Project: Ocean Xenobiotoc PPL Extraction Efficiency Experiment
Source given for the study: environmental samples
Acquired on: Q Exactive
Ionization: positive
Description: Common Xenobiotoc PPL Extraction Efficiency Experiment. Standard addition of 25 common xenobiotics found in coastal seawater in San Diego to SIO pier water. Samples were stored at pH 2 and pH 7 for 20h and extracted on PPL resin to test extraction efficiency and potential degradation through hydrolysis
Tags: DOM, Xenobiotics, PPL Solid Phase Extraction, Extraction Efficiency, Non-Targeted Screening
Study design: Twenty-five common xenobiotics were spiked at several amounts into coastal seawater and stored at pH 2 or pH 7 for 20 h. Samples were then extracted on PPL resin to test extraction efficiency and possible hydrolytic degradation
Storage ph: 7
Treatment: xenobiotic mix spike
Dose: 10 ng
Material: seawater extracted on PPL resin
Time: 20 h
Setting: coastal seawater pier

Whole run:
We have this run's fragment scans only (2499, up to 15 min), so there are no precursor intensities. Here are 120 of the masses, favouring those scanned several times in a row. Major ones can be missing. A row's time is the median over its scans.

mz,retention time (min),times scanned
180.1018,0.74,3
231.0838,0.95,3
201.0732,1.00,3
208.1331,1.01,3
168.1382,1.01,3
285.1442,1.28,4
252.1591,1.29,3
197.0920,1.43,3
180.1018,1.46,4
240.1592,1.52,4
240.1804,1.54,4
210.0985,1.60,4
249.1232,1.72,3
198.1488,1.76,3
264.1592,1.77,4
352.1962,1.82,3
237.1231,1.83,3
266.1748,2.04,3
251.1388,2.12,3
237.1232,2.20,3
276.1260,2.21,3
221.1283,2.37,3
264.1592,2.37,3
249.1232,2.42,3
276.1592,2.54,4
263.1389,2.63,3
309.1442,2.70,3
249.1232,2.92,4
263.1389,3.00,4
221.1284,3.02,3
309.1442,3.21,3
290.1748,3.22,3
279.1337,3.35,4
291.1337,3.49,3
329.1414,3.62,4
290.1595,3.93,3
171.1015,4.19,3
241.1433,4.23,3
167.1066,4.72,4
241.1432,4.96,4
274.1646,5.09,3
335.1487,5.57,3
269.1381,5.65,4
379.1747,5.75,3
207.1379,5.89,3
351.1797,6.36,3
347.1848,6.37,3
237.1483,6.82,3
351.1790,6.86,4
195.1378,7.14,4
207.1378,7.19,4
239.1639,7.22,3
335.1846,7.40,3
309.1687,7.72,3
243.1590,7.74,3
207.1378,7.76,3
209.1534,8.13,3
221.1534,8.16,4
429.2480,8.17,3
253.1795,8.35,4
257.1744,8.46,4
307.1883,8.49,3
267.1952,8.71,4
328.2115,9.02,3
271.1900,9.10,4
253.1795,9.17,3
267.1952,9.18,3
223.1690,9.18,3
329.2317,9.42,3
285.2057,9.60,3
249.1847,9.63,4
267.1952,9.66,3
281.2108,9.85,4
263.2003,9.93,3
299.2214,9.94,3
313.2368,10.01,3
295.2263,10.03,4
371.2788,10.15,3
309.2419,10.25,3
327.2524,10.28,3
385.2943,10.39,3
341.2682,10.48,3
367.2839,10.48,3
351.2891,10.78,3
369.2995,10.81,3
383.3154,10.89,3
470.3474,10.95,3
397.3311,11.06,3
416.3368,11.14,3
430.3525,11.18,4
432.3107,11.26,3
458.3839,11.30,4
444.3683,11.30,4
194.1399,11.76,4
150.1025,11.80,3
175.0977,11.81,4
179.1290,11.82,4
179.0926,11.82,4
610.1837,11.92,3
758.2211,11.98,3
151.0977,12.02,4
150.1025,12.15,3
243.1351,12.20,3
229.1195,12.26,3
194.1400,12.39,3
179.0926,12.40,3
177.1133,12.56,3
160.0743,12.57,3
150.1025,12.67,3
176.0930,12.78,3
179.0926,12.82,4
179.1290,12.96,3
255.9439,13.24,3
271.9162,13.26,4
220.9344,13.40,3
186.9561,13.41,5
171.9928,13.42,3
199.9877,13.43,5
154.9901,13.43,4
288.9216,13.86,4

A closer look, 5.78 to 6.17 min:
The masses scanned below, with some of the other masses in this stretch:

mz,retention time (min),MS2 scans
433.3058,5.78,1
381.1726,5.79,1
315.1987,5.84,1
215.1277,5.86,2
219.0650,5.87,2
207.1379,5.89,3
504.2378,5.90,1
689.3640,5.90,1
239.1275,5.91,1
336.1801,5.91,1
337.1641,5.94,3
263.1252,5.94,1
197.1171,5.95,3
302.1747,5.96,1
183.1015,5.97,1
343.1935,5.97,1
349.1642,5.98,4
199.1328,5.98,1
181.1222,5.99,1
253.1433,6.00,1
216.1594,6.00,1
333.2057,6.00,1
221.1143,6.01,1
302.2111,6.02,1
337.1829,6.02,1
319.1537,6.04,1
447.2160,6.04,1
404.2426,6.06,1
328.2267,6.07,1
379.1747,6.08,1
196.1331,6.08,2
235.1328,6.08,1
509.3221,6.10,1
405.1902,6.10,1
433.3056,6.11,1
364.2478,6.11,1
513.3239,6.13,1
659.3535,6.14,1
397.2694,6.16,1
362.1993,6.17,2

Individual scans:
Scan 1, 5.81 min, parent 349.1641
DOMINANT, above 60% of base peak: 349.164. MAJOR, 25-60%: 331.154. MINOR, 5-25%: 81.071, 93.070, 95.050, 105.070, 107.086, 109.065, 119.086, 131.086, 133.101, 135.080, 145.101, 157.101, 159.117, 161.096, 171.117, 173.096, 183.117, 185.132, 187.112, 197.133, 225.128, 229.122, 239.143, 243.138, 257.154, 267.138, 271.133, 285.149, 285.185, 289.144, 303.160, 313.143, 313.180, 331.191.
C19H25O6+; most likely C19H24O6 as [M+H]+. No structure assigned. (p = 0.87).
Peak formulas, by exact mass:
- 81.071: C6H9+
- 93.070: C7H9+
- 95.050: C6H7O+
- 105.070: C8H9+
- 107.086: C8H11+
- 109.065: C7H9O+
- 119.086: C9H11+
- 131.086: C10H11+
- 135.080: C9H11O+
- 145.101: C11H13+
- 157.101: C12H13+
- 159.117: C12H15+
- 161.096: C11H13O+
- 171.117: C13H15+
- 173.096: C12H13O+
- 183.117: C14H15+
- 185.132: C14H17+
- 187.112: C13H15O+
- 197.133: C15H17+
- 225.128: C16H17O+
- 239.143: C17H19O+
- 243.138: C16H19O2+
- 257.154: C17H21O2+
- 267.138: C18H19O2+
- 271.133: C17H19O3+
- 285.149: C18H21O3+
- 289.144: C17H21O4+
- 303.160: C18H23O4+
- 313.143: C19H21O4+
- 331.154: C19H23O5+
- 349.164: C19H25O6+ (precursor)

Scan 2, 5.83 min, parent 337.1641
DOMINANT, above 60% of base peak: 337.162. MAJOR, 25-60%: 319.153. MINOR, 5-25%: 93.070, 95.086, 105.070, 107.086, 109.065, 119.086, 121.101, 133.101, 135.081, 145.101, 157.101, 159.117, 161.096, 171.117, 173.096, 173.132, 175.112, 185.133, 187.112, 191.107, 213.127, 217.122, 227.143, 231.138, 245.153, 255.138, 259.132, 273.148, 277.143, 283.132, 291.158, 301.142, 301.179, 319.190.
Precursor loses CH2O2 to 291.158, CH2O2 + H2O to 273.148, C6H10O5 to 175.112, C6H12O6 to 157.101. Low-mass fragments fit 173.132 C13H17+, 173.096 C12H13O+, 161.096 C11H13O+, 159.117 C12H15+, 157.101 C12H13+, 145.101 C11H13+, 135.081 C9H11O+, 119.086 C9H11+, 109.065 C7H9O+, 107.086 C8H11+, 105.070 C8H9+, 95.086 C7H11+, 93.070 C7H9+. No confident formula. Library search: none.

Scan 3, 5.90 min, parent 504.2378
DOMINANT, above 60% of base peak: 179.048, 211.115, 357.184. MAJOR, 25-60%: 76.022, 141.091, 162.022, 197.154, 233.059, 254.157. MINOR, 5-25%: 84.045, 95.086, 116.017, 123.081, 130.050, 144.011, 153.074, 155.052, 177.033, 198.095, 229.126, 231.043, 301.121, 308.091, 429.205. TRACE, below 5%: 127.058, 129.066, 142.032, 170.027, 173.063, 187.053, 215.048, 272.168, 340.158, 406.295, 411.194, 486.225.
C22H38N3O8S+; most likely C22H37N3O8S as [M+H]+. No structure assigned. (p = 0.89). Class: Carboxylic acids and derivatives.
Peak formulas, by exact mass:
- 76.022: C2H6NS+
- 84.045: C4H6NO+
- 95.086: C7H11+
- 116.017: C4H6NOS+
- 127.058: C7H11S+
- 130.050: C5H8NO3+
- 141.091: C8H13O2+
- 144.011: C5H6NO2S+
- 153.074: C9H13S+
- 155.052: C8H11OS+
- 162.022: C5H8NO3S+
- 177.033: C5H9N2O3S+
- 179.048: C5H11N2O3S+
- 187.053: C7H11N2O2S+
- 197.154: C12H21O2+
- 198.095: C10H16NOS+
- 211.115: C12H19OS+
- 229.126: C12H21O2S+
- 254.157: C14H24NOS+
- 272.168: C14H26NO2S+
- 308.091: C10H18N3O6S+
- 357.184: C17H29N2O4S+
- 429.205: C20H33N2O6S+

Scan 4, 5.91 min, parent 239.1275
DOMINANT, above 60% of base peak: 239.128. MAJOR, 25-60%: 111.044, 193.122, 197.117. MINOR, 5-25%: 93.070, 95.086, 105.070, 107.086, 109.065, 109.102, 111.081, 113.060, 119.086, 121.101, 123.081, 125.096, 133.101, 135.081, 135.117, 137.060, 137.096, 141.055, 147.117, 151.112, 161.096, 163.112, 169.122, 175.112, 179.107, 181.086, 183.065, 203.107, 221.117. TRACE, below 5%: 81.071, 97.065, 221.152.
C13H19O4+; most likely C13H18O4 as [M+H]+. No structure assigned. (p = 0.88).
Peak formulas, by exact mass:
- 81.071: C6H9+
- 93.070: C7H9+
- 95.086: C7H11+
- 97.065: C6H9O+
- 105.070: C8H9+
- 107.086: C8H11+
- 109.065: C7H9O+
- 109.102: C8H13+
- 111.044: C6H7O2+
- 111.081: C7H11O+
- 113.060: C6H9O2+
- 119.086: C9H11+
- 125.096: C8H13O+
- 135.081: C9H11O+
- 135.117: C10H15+
- 137.060: C8H9O2+
- 137.096: C9H13O+
- 141.055: C7H9O3+
- 147.117: C11H15+
- 151.112: C10H15O+
- 161.096: C11H13O+
- 163.112: C11H15O+
- 169.122: C10H17O2+
- 175.112: C12H15O+
- 179.107: C11H15O2+
- 181.086: C10H13O3+
- 183.065: C9H11O4+
- 193.122: C12H17O2+
- 197.117: C11H17O3+
- 203.107: C13H15O2+
- 221.117: C13H17O3+
- 239.128: C13H19O4+ (precursor)

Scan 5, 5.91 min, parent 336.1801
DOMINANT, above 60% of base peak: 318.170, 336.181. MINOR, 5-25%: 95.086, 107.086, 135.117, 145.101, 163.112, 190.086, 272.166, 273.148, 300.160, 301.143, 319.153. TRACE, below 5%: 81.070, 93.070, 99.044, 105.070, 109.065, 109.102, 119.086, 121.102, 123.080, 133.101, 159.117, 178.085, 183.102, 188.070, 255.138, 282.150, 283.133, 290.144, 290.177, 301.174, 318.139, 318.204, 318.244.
Ion formula C18H26NO5+; adduct and structure open. (p = 1.00).
Peak formulas, by exact mass:
- 81.070: C6H9+
- 93.070: C7H9+
- 95.086: C7H11+
- 99.044: C5H7O2+
- 105.070: C8H9+
- 107.086: C8H11+
- 109.065: C7H9O+
- 119.086: C9H11+
- 135.117: C10H15+
- 145.101: C11H13+
- 163.112: C11H15O+
- 188.070: C11H10NO2+
- 190.086: C11H12NO2+
- 255.138: C17H19O2+
- 273.148: C17H21O3+
- 283.133: C18H19O3+
- 300.160: C18H22NO3+
- 301.143: C18H21O4+
- 318.170: C18H24NO4+
- 336.181: C18H26NO5+ (precursor)

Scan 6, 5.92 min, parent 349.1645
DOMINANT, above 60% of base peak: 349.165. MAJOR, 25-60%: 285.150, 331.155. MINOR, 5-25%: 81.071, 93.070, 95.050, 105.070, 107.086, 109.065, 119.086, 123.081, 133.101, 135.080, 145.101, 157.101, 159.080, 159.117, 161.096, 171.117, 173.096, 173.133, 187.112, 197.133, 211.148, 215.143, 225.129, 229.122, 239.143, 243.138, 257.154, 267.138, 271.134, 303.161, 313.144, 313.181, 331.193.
C19H25O6+; most likely C19H24O6 as [M+H]+. No structure assigned. (p = 0.87).
Peak formulas, by exact mass:
- 81.071: C6H9+
- 93.070: C7H9+
- 95.050: C6H7O+
- 105.070: C8H9+
- 107.086: C8H11+
- 109.065: C7H9O+
- 119.086: C9H11+
- 135.080: C9H11O+
- 145.101: C11H13+
- 157.101: C12H13+
- 159.080: C11H11O+
- 159.117: C12H15+
- 161.096: C11H13O+
- 171.117: C13H15+
- 173.096: C12H13O+
- 173.133: C13H17+
- 187.112: C13H15O+
- 197.133: C15H17+
- 211.148: C16H19+
- 215.143: C15H19O+
- 225.129: C16H17O+
- 229.122: C15H17O2+
- 239.143: C17H19O+
- 243.138: C16H19O2+
- 257.154: C17H21O2+
- 267.138: C18H19O2+
- 271.134: C17H19O3+
- 285.150: C18H21O3+
- 313.144: C19H21O4+
- 331.155: C19H23O5+
- 349.165: C19H25O6+ (precursor)

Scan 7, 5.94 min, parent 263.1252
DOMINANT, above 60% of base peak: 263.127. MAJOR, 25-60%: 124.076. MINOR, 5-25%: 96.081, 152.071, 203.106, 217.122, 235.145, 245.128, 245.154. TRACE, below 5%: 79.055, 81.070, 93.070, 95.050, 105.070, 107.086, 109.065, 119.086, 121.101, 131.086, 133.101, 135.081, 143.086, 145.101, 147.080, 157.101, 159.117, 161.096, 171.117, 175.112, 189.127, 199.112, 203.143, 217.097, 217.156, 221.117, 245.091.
Ion formula C13H20NaO4+; adduct and structure open. This ion alone may not settle the call.

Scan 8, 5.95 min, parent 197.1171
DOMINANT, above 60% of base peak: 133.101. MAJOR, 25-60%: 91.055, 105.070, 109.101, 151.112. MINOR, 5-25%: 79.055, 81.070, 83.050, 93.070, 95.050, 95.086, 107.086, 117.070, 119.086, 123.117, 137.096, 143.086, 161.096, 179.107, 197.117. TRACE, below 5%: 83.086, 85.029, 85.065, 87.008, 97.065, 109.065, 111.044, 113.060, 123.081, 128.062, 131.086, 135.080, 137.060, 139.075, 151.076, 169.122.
Ion formula C11H17O3+; adduct and structure open. (p = 1.00).
Peak formulas, by exact mass:
- 79.055: C6H7+
- 81.070: C6H9+
- 83.050: C5H7O+
- 83.086: C6H11+
- 85.065: C5H9O+
- 91.055: C7H7+
- 93.070: C7H9+
- 95.050: C6H7O+
- 95.086: C7H11+
- 105.070: C8H9+
- 107.086: C8H11+
- 109.065: C7H9O+
- 109.101: C8H13+
- 117.070: C9H9+
- 119.086: C9H11+
- 123.117: C9H15+
- 137.096: C9H13O+
- 143.086: C11H11+
- 151.112: C10H15O+
- 161.096: C11H13O+
- 179.107: C11H15O2+
- 197.117: C11H17O3+ (precursor)

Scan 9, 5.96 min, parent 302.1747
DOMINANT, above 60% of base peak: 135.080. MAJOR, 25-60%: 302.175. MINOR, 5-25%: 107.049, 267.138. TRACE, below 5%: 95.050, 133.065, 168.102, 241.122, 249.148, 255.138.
Ion formula C18H24NO3+; adduct and structure open. (p = 1.00). Class: Benzene and substituted derivatives.
Peak formulas, by exact mass:
- 107.049: C7H7O+
- 135.080: C9H11O+
- 267.138: C18H19O2+
- 302.175: C18H24NO3+ (precursor)

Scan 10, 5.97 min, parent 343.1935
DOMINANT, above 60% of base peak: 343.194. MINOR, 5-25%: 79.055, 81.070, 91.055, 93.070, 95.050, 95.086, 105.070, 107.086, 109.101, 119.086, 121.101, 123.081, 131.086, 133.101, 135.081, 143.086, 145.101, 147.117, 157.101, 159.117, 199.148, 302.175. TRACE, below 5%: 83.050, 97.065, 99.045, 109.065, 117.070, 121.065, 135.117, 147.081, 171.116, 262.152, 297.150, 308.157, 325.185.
The ion is best explained as C18H31O4S+.
Peak formulas, by exact mass:
- 79.055: C6H7+
- 81.070: C6H9+
- 83.050: C5H7O+
- 91.055: C7H7+
- 93.070: C7H9+
- 95.050: C6H7O+
- 95.086: C7H11+
- 97.065: C6H9O+
- 99.045: C5H7O2+
- 105.070: C8H9+
- 107.086: C8H11+
- 109.065: C7H9O+
- 109.101: C8H13+
- 117.070: C9H9+
- 119.086: C9H11+
- 121.065: C8H9O+
- 131.086: C10H11+
- 135.081: C9H11O+
- 135.117: C10H15+
- 143.086: C11H11+
- 145.101: C11H13+
- 147.081: C10H11O+
- 147.117: C11H15+
- 157.101: C12H13+
- 159.117: C12H15+
- 171.116: C13H15+
- 199.148: C15H19+
- 343.194: C18H31O4S+ (precursor)

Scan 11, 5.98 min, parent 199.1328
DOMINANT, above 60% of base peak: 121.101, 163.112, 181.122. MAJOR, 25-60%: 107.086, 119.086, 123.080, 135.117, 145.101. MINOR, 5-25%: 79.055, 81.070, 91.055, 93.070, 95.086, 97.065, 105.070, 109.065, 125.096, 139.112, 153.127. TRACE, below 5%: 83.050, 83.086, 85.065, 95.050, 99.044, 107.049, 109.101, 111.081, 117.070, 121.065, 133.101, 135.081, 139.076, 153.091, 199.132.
Ion formula C11H19O3+; adduct and structure open. (p = 1.00).
Peak formulas, by exact mass:
- 79.055: C6H7+
- 81.070: C6H9+
- 91.055: C7H7+
- 93.070: C7H9+
- 95.086: C7H11+
- 97.065: C6H9O+
- 105.070: C8H9+
- 107.086: C8H11+
- 109.065: C7H9O+
- 119.086: C9H11+
- 125.096: C8H13O+
- 135.117: C10H15+
- 139.112: C9H15O+
- 145.101: C11H13+
- 153.127: C10H17O+
- 163.112: C11H15O+
- 181.122: C11H17O2+
- 199.132: C11H19O3+ (precursor)

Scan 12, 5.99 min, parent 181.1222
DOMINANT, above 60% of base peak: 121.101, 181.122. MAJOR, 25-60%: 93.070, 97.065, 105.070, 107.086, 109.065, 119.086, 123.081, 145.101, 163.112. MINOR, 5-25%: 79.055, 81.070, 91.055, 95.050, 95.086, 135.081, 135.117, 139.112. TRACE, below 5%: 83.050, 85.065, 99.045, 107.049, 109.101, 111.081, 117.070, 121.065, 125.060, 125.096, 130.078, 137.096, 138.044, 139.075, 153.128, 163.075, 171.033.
Ion formula C11H17O2+; adduct and structure open. May be an in-source fragment. (p = 1.00).
Peak formulas, by exact mass:
- 79.055: C6H7+
- 81.070: C6H9+
- 83.050: C5H7O+
- 91.055: C7H7+
- 93.070: C7H9+
- 95.050: C6H7O+
- 95.086: C7H11+
- 97.065: C6H9O+
- 105.070: C8H9+
- 107.086: C8H11+
- 109.065: C7H9O+
- 117.070: C9H9+
- 119.086: C9H11+
- 121.065: C8H9O+
- 135.081: C9H11O+
- 135.117: C10H15+
- 139.112: C9H15O+
- 145.101: C11H13+
- 163.112: C11H15O+
- 181.122: C11H17O2+ (precursor)

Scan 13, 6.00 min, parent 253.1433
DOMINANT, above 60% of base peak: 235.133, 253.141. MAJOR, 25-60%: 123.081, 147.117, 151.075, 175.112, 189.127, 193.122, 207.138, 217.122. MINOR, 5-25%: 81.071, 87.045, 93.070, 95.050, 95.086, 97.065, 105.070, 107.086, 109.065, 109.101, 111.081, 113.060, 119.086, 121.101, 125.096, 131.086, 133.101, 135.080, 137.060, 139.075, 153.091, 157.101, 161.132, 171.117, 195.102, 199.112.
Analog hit: artemisinin | CC1CCC2C(C)C(=O)OC3OC4(C)CCC1C32OO4 | [M+H-H2O]+ | delta -12.0000 | -C. That gives C14H21O4+. The formula is firmer than the structure.
Peak formulas, by exact mass:
- 81.071: C6H9+
- 93.070: C7H9+
- 95.050: C6H7O+
- 95.086: C7H11+
- 97.065: C6H9O+
- 105.070: C8H9+
- 107.086: C8H11+
- 109.065: C7H9O+
- 109.101: C8H13+
- 111.081: C7H11O+
- 113.060: C6H9O2+
- 119.086: C9H11+
- 131.086: C10H11+
- 135.080: C9H11O+
- 139.075: C8H11O2+
- 147.117: C11H15+
- 151.075: C9H11O2+
- 153.091: C9H13O2+
- 161.132: C12H17+
- 171.117: C13H15+
- 175.112: C12H15O+
- 189.127: C13H17O+
- 193.122: C12H17O2+
- 195.102: C11H15O3+
- 199.112: C14H15O+
- 207.138: C13H19O2+
- 217.122: C14H17O2+
- 235.133: C14H19O3+
- 253.141: C14H21O4+ (precursor)

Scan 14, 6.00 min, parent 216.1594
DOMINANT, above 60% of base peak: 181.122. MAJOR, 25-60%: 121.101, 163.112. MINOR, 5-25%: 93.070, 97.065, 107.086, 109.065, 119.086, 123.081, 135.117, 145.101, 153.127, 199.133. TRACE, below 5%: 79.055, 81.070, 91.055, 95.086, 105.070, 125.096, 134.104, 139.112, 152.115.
C11H22NO3+; most likely C11H18O3 as [M+NH4]+. No structure assigned. (p = 0.99).
Peak formulas, by exact mass:
- 93.070: C7H9+
- 97.065: C6H9O+
- 107.086: C8H11+
- 109.065: C7H9O+
- 119.086: C9H11+
- 135.117: C10H15+
- 139.112: C9H15O+
- 145.101: C11H13+
- 153.127: C10H17O+
- 163.112: C11H15O+
- 181.122: C11H17O2+
- 199.133: C11H19O3+
Chance of each structure for C11H18O3 [M+NH4]+:
- 5-(6-oxoheptyl)oxolan-2-one, CC(=O)CCCCCC1CCC(=O)O1 (0.30)
- undecane-2,5,10-trione, CC(=O)CCCCC(=O)CCC(C)=O (0.12)
- CC(=O)CCCCC1OC(=O)CC1C (in silico) (0.04)
- something else (0.54)

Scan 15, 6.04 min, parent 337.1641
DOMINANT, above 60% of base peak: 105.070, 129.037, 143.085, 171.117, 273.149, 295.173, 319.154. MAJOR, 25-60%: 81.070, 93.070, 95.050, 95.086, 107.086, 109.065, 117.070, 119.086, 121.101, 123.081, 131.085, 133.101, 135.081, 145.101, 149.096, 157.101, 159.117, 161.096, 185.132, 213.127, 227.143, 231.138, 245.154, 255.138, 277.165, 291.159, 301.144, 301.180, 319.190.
C18H25O6+; most likely C18H24O6 as [M+H]+. No structure assigned. (p = 0.88).
Peak formulas, by exact mass:
- 81.070: C6H9+
- 93.070: C7H9+
- 95.050: C6H7O+
- 95.086: C7H11+
- 105.070: C8H9+
- 107.086: C8H11+
- 109.065: C7H9O+
- 117.070: C9H9+
- 119.086: C9H11+
- 131.085: C10H11+
- 135.081: C9H11O+
- 143.085: C11H11+
- 145.101: C11H13+
- 149.096: C10H13O+
- 157.101: C12H13+
- 159.117: C12H15+
- 161.096: C11H13O+
- 171.117: C13H15+
- 185.132: C14H17+
- 213.127: C15H17O+
- 227.143: C16H19O+
- 231.138: C15H19O2+
- 245.154: C16H21O2+
- 255.138: C17H19O2+
- 273.149: C17H21O3+
- 301.144: C18H21O4+

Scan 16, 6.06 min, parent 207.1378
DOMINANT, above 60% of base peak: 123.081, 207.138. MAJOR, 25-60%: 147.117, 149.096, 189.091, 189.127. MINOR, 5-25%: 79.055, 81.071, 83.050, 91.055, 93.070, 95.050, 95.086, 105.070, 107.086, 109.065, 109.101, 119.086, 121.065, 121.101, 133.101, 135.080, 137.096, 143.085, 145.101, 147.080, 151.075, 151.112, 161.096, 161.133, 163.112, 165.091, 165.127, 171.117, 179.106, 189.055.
Ion formula C13H19O2+; adduct and structure open. (p = 1.00).
Peak formulas, by exact mass:
- 79.055: C6H7+
- 81.071: C6H9+
- 83.050: C5H7O+
- 91.055: C7H7+
- 93.070: C7H9+
- 95.050: C6H7O+
- 95.086: C7H11+
- 105.070: C8H9+
- 107.086: C8H11+
- 109.065: C7H9O+
- 109.101: C8H13+
- 119.086: C9H11+
- 121.065: C8H9O+
- 135.080: C9H11O+
- 137.096: C9H13O+
- 143.085: C11H11+
- 145.101: C11H13+
- 147.080: C10H11O+
- 147.117: C11H15+
- 149.096: C10H13O+
- 151.075: C9H11O2+
- 151.112: C10H15O+
- 161.096: C11H13O+
- 161.133: C12H17+
- 163.112: C11H15O+
- 165.091: C10H13O2+
- 165.127: C11H17O+
- 171.117: C13H15+
- 179.106: C11H15O2+
- 189.127: C13H17O+
- 207.138: C13H19O2+ (precursor)

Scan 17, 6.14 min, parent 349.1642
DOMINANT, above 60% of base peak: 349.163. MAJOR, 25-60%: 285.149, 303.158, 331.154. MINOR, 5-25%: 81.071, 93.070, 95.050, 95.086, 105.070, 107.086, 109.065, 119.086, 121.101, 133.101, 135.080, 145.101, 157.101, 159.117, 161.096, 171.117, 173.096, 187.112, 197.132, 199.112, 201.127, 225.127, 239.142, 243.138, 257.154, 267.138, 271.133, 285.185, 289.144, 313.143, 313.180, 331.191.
C19H25O6+; most likely C19H24O6 as [M+H]+. No structure assigned. (p = 0.88).
Peak formulas, by exact mass:
- 81.071: C6H9+
- 93.070: C7H9+
- 95.050: C6H7O+
- 95.086: C7H11+
- 105.070: C8H9+
- 107.086: C8H11+
- 109.065: C7H9O+
- 119.086: C9H11+
- 135.080: C9H11O+
- 145.101: C11H13+
- 157.101: C12H13+
- 159.117: C12H15+
- 161.096: C11H13O+
- 171.117: C13H15+
- 173.096: C12H13O+
- 187.112: C13H15O+
- 197.132: C15H17+
- 199.112: C14H15O+
- 201.127: C14H17O+
- 225.127: C16H17O+
- 243.138: C16H19O2+
- 257.154: C17H21O2+
- 267.138: C18H19O2+
- 271.133: C17H19O3+
- 285.149: C18H21O3+
- 289.144: C17H21O4+
- 313.143: C19H21O4+
- 331.154: C19H23O5+
- 349.163: C19H25O6+ (precursor)

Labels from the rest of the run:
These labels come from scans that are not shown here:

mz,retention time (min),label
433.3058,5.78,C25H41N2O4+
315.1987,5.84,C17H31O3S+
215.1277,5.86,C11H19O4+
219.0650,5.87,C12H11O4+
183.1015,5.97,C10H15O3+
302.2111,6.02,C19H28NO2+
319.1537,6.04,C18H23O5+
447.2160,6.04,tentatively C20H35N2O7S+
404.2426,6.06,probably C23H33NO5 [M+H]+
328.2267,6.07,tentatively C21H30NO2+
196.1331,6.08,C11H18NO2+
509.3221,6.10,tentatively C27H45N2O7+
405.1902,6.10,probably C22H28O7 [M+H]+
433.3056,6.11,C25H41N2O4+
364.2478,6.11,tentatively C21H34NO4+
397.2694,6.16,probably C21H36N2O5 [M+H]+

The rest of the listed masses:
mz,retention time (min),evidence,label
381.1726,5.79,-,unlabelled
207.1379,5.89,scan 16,C13H19O2+
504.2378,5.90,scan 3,probably C22H37N3O8S [M+H]+
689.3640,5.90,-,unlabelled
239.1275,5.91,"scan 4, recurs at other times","probably C13H18O4 [M+H]+ (perhaps background, or a peak's tail)"
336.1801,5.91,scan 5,C18H26NO5+
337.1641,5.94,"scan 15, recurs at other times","probably C18H24O6 [M+H]+ (perhaps background, or a peak's tail)"
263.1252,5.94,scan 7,probably C13H20NaO4+
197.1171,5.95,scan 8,C11H17O3+
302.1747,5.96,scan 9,C18H24NO3+
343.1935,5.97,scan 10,C18H31O4S+
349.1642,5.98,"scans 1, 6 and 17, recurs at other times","probably C19H24O6 [M+H]+ (perhaps background, or a peak's tail)"
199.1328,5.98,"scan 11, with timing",probably [M+H]+ of the molecule that gives 216.1594 (C11H18O3)
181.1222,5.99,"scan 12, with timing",probably [M+H-H2O]+ of the molecule that gives 216.1594 (C11H18O3)
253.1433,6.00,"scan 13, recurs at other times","C14H21O4+ (perhaps background, or a peak's tail)"
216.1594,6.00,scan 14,probably C11H18O3 [M+NH4]+
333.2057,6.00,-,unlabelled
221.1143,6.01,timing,probably [M+Na]+ of the molecule that gives 216.1594 (C11H18O3)
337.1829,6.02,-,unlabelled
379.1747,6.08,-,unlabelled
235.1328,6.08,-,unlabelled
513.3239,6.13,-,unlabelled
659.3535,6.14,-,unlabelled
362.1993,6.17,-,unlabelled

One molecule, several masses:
- At 6.00 min, 4 masses probably come from one molecule, C11H18O3: 216.1594 [M+NH4]+, 199.1328 [M+H]+, 221.1143 [M+Na]+ and 181.1222 [M+H-H2O]+.